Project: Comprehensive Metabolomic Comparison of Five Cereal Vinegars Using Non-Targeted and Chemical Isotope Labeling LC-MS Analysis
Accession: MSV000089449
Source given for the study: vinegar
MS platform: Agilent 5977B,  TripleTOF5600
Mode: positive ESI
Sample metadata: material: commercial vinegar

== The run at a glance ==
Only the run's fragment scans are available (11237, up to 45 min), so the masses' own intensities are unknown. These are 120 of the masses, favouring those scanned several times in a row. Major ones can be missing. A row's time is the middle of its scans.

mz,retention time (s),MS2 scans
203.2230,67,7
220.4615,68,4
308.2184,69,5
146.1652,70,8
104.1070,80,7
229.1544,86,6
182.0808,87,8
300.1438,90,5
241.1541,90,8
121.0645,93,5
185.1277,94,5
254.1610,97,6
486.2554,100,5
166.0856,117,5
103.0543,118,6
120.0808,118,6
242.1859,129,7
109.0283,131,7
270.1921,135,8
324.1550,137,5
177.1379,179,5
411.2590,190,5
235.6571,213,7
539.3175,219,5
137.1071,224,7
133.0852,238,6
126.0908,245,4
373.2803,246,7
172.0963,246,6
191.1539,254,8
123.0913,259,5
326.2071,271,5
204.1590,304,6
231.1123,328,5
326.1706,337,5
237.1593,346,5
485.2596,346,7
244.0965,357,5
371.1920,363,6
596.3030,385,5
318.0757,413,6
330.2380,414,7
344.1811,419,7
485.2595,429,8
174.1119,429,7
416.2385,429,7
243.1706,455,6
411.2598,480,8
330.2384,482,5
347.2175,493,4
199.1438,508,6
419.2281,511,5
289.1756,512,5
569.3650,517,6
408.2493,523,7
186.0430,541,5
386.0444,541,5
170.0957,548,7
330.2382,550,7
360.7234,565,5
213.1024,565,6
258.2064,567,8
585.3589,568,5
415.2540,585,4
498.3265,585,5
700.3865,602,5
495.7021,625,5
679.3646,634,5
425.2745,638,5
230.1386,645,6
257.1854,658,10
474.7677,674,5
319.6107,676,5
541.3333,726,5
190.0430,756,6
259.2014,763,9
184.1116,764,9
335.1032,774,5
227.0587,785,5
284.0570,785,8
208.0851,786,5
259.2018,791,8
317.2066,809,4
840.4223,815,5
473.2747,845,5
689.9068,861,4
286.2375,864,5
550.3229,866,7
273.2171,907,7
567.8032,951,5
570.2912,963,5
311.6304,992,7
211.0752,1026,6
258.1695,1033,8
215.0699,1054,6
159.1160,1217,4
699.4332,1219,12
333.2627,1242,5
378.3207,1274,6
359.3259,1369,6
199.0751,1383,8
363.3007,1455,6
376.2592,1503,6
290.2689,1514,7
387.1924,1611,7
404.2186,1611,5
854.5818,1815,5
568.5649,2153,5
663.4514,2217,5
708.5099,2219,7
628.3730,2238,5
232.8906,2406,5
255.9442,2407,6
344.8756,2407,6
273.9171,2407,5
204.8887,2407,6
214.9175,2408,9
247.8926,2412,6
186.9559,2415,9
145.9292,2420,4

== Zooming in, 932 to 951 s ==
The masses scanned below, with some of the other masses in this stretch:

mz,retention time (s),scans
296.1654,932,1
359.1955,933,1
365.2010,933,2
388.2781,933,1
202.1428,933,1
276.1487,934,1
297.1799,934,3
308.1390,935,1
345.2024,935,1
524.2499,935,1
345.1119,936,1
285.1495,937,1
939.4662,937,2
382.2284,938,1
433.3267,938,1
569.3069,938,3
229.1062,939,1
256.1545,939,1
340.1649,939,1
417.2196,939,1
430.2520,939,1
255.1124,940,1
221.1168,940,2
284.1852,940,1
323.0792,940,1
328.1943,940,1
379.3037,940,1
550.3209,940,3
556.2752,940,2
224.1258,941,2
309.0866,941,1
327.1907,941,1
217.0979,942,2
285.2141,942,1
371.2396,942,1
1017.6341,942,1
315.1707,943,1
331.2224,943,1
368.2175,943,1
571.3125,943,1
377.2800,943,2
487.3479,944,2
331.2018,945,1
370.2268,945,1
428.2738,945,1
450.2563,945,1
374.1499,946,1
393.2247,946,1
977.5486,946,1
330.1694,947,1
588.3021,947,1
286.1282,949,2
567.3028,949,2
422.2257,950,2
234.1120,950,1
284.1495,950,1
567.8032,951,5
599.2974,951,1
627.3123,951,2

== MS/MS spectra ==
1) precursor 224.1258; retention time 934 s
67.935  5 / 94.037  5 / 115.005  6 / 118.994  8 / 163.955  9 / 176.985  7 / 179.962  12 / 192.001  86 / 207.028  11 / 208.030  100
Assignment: The ion is C10H19NNaO3+. Another ion of the same compound would help confirm this. Much of the strong signal is not assigned to this ion.

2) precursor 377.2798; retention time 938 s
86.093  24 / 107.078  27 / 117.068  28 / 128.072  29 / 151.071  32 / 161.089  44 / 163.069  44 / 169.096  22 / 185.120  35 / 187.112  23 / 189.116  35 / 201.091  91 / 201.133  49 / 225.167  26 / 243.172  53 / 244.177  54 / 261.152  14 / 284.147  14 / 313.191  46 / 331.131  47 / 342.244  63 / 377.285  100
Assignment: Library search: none. No formula scored well. Losses from the precursor: H2O + NH3 to 342.244.

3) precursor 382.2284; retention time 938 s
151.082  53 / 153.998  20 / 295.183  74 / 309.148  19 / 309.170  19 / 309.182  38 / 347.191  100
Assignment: The ion is C17H33N3NaO5+. Another ion of the same compound would help confirm this.

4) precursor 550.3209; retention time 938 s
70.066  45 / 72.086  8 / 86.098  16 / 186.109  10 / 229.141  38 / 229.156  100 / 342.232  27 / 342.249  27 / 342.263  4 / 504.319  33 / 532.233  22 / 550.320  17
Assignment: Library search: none. No formula scored well. Losses from the precursor: CH2O2 to 504.319. Low-mass fragments fit 70.066 C4H8N+.

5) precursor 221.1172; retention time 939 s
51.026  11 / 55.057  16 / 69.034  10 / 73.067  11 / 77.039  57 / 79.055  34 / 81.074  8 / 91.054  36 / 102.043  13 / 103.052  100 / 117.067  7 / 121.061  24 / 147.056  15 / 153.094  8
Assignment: The ion is C13H17O3+. Much of the strong signal is not assigned to this ion.

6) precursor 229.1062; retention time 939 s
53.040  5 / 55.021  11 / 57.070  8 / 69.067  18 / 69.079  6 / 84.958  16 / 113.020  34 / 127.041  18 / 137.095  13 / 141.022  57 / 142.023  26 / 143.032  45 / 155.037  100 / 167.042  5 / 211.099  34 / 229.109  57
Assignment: Best ion formula, uncertain: C11H17O5+. This scan alone may not settle the call. Much of the strong signal is not assigned to this ion.

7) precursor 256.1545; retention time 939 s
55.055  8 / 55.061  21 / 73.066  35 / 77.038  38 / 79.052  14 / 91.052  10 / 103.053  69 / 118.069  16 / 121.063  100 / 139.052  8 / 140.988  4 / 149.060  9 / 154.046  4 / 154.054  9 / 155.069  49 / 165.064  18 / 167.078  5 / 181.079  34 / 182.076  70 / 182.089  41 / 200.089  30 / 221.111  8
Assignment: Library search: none. No formula scored well. Low-mass fragments fit 73.066 C4H9O+, 55.055 C4H7+.

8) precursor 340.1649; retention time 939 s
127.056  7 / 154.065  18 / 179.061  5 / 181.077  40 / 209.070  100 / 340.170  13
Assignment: Likely formula C19H21N3O3 ([M+H]+, ion C19H22N3O3+). Confidence 0.97.
Peak formulas, by exact mass: m/z 154.065 C11H8N+; m/z 179.061 C12H7N2+; m/z 181.077 C12H9N2+; m/z 209.070 C13H9N2O+; m/z 340.170 C19H22N3O3+ (precursor)

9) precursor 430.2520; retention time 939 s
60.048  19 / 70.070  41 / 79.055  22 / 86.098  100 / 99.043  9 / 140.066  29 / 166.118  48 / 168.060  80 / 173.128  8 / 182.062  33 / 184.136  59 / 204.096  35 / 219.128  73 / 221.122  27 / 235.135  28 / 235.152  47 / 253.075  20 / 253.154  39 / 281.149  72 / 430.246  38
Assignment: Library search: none. No formula scored well. Low-mass fragments fit 86.098 C5H12N+, 79.055 C6H7+.

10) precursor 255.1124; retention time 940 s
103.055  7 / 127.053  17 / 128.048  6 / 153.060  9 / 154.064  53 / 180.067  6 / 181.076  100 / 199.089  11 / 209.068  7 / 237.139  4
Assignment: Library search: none. Ranked ion formulas (unconfirmed): C15H15N2O2+, score 0.68. If right, neutral C15H14N2O2, [M+H]+. Assuming C15H15N2O2+: assigned ions: 181.076 C12H9N2+, 154.064 C11H8N+, 103.055 C8H7+.

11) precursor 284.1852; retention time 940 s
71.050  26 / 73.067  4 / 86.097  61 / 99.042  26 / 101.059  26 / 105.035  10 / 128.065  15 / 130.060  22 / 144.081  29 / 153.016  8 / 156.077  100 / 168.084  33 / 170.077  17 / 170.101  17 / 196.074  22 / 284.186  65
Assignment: Best ion formula, uncertain: C15H26NO4+. Confidence 0.57.
Peak formulas, by exact mass: m/z 71.050 C4H7O+; m/z 86.097 C5H12N+; m/z 101.059 C5H9O2+; m/z 105.035 C7H5O+; m/z 144.081 C10H10N+; m/z 196.074 C10H12O4+•; m/z 284.186 C15H26NO4+ (precursor)

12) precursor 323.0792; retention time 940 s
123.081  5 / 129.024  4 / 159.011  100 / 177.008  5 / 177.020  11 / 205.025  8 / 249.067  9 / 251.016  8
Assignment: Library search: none. Ranked ion formulas (unconfirmed): C13H15N4O4S+, score 0.20.

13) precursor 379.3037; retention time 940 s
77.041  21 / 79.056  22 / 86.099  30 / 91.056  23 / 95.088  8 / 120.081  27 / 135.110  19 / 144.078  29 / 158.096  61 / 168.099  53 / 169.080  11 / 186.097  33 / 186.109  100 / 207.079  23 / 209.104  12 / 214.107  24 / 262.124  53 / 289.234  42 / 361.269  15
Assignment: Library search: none. No formula scored well. Low-mass fragments fit 158.096 C11H12N+, 120.081 C8H10N+.

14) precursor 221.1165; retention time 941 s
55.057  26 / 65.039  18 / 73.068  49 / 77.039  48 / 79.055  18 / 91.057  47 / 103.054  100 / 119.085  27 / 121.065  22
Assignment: The ion is C13H17O3+. Confidence 0.99.
Peak formulas, by exact mass: m/z 65.039 C5H5+; m/z 77.039 C6H5+; m/z 79.055 C6H7+; m/z 103.054 C8H7+; m/z 119.085 C9H11+; m/z 121.065 C8H9O+

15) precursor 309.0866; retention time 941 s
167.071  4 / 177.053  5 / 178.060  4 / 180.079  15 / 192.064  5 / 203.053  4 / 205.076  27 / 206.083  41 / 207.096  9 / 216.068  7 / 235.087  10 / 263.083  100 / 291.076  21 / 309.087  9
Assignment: Tentatively Flazin, O=C(O)c1cc2c([nH]c3ccccc32)c(-c2ccc(CO)o2)n1 (C17H12N2O4, [M+H]+). Confidence 0.50.
Structure candidates for C17H12N2O4 [M+H]+, most likely first: Flazin, O=C(O)c1cc2c([nH]c3ccccc32)c(-c2ccc(CO)o2)n1 (0.50); O=C1c2ncccc2-c2[nH]c(=O)c3cc(CO)c(CO)cc3c21 (0.03); none of these (0.47)
Peak formulas, by exact mass: m/z 205.076 C14H9N2+; m/z 235.087 C15H11N2O+; m/z 263.083 C16H11N2O2+; m/z 291.076 C17H11N2O3+; m/z 309.087 C17H13N2O4+ (precursor)

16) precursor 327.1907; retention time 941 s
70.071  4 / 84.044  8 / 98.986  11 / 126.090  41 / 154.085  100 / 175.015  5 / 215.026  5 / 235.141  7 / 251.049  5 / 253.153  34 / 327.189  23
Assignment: Best ion formula, uncertain: C16H27N2O5+. Confidence 0.51.
Peak formulas, by exact mass: m/z 84.044 C4H6NO+; m/z 154.085 C8H12NO2+; m/z 327.189 C16H27N2O5+ (precursor)

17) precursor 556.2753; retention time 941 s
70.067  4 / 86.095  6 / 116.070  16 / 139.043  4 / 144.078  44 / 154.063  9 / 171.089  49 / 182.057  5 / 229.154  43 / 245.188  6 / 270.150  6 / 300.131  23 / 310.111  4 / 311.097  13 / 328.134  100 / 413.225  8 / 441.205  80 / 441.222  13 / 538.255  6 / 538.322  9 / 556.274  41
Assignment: Best ion formula, uncertain: C23H38N7O9+. This spectrum alone may not be enough to confirm it. Confidence 0.52.
Peak formulas, by exact mass: m/z 144.078 C5H10N3O2+; m/z 182.057 C7H8N3O3+; m/z 229.154 C11H21N2O3+; m/z 245.188 C12H25N2O3+; m/z 270.150 C17H20NO2+; m/z 310.111 C7H16N7O7+; m/z 413.225 C15H33N4O9+; m/z 556.274 C23H38N7O9+ (precursor)

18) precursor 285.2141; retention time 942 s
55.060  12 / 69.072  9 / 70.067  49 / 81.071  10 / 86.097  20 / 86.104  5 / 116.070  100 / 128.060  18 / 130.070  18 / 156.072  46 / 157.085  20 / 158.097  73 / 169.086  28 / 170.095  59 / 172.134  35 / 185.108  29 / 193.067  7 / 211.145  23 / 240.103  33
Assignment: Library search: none. No formula scored well. Low-mass fragments fit 86.097 C5H12N+.

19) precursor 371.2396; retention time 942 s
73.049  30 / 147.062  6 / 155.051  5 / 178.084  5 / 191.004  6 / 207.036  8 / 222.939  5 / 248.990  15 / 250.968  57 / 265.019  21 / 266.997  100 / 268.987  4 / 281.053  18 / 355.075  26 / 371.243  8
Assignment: Likely siloxane background ion. Confidence 0.95.

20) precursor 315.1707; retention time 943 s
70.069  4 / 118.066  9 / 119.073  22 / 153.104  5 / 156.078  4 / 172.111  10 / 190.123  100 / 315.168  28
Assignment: Likely formula C18H22N2O3 ([M+H]+, ion C18H23N2O3+). Confidence 0.80.
Peak formulas, by exact mass: m/z 118.066 C8H8N+; m/z 119.073 C8H9N+•; m/z 190.123 C12H16NO+; m/z 315.168 C18H23N2O3+ (precursor)

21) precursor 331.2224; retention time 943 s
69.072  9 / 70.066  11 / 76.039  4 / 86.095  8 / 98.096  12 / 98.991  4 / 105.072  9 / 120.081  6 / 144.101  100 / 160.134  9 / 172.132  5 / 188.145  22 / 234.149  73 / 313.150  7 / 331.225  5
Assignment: Best ion formula, uncertain: C16H31N2O5+. Confidence 0.69. Likely class: Carboxylic acids and derivatives.
Peak formulas, by exact mass: m/z 70.066 C4H8N+; m/z 76.039 C2H6NO2+; m/z 98.096 C6H12N+; m/z 120.081 C8H10N+; m/z 144.101 C7H14NO2+; m/z 160.134 C8H18NO2+; m/z 188.145 C13H18N+; m/z 234.149 C14H20NO2+; m/z 331.225 C16H31N2O5+ (precursor)

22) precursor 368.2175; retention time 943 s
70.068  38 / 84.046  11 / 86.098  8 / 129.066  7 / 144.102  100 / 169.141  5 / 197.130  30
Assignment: Likely formula C18H29N3O5 ([M+H]+, ion C18H30N3O5+). Confidence 0.91. Likely class: Carboxylic acids and derivatives.
Structure candidates for C18H29N3O5 [M+H]+, most likely first: CCOC(=O)C1CCCN1C(=O)C(NC(=O)C1CCC(=O)N1)C(C)CC (in silico) (0.10); none of these (0.90)
Peak formulas, by exact mass: m/z 84.046 C4H6NO+; m/z 86.098 C5H12N+; m/z 129.066 C5H9N2O2+; m/z 144.102 C7H14NO2+; m/z 197.130 C10H17N2O2+

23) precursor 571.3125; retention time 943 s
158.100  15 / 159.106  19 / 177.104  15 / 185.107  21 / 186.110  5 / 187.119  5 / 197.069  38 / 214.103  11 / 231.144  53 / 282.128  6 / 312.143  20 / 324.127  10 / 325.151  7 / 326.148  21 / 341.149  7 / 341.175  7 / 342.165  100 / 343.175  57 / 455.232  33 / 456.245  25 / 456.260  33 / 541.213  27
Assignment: Best ion formula, uncertain: C29H41N6O6+. What was isolated is the M+2 isotope of that ion. Confidence 0.67.

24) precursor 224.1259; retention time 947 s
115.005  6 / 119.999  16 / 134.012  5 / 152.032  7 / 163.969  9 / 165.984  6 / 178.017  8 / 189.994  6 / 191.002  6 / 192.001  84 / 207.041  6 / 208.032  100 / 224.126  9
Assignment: Best ion formula, uncertain: C10H19NNaO3+. Another ion of the same compound would help confirm this. Much of the strong signal is not assigned to this ion.

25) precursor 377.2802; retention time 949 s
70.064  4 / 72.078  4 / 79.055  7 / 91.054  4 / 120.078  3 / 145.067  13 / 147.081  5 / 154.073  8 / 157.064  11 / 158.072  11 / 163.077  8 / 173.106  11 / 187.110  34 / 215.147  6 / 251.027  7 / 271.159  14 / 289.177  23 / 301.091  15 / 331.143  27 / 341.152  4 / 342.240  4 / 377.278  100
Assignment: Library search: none. No formula scored well. Low-mass fragments fit 91.054 C7H7+, 79.055 C6H7+, 70.064 C4H8N+.

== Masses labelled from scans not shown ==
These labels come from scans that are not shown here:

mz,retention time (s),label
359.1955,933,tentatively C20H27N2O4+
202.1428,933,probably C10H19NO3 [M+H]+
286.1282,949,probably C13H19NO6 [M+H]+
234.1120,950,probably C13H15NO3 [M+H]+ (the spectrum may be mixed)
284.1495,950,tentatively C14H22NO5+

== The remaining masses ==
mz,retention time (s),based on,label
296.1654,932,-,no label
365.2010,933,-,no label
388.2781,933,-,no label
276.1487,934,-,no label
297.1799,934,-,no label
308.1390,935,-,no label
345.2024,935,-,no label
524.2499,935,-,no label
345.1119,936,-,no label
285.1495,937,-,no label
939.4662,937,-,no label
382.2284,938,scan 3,probably C17H33N3NaO5+
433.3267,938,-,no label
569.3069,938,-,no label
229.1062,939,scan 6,tentatively C11H17O5+ (the spectrum may be mixed)
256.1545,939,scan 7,no label
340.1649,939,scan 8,probably C19H21N3O3 [M+H]+
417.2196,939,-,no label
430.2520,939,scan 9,no label
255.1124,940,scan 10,no label
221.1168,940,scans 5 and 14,probably C13H17O3+ (the spectrum may be mixed)
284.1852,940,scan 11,tentatively C15H26NO4+
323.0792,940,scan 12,no label
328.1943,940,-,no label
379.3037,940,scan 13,no label
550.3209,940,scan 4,no label
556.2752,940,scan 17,tentatively C23H38N7O9+
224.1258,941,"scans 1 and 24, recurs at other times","probably C10H19NNaO3+ (the spectrum may be mixed) (perhaps background, or a peak's tail)"
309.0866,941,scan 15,"tentatively Flazin, C17H12N2O4 [M+H]+"
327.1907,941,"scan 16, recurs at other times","tentatively C16H27N2O5+ (perhaps background, or a peak's tail)"
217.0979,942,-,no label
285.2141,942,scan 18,no label
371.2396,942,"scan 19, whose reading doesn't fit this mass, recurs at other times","no label (perhaps background, or a peak's tail)"
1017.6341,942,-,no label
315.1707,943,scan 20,probably C18H22N2O3 [M+H]+
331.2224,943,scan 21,tentatively C16H31N2O5+
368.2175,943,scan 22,probably C18H29N3O5 [M+H]+
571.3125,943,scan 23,perhaps an isotope peak of C29H41N6O6+
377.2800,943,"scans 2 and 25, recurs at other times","no label (perhaps background, or a peak's tail)"
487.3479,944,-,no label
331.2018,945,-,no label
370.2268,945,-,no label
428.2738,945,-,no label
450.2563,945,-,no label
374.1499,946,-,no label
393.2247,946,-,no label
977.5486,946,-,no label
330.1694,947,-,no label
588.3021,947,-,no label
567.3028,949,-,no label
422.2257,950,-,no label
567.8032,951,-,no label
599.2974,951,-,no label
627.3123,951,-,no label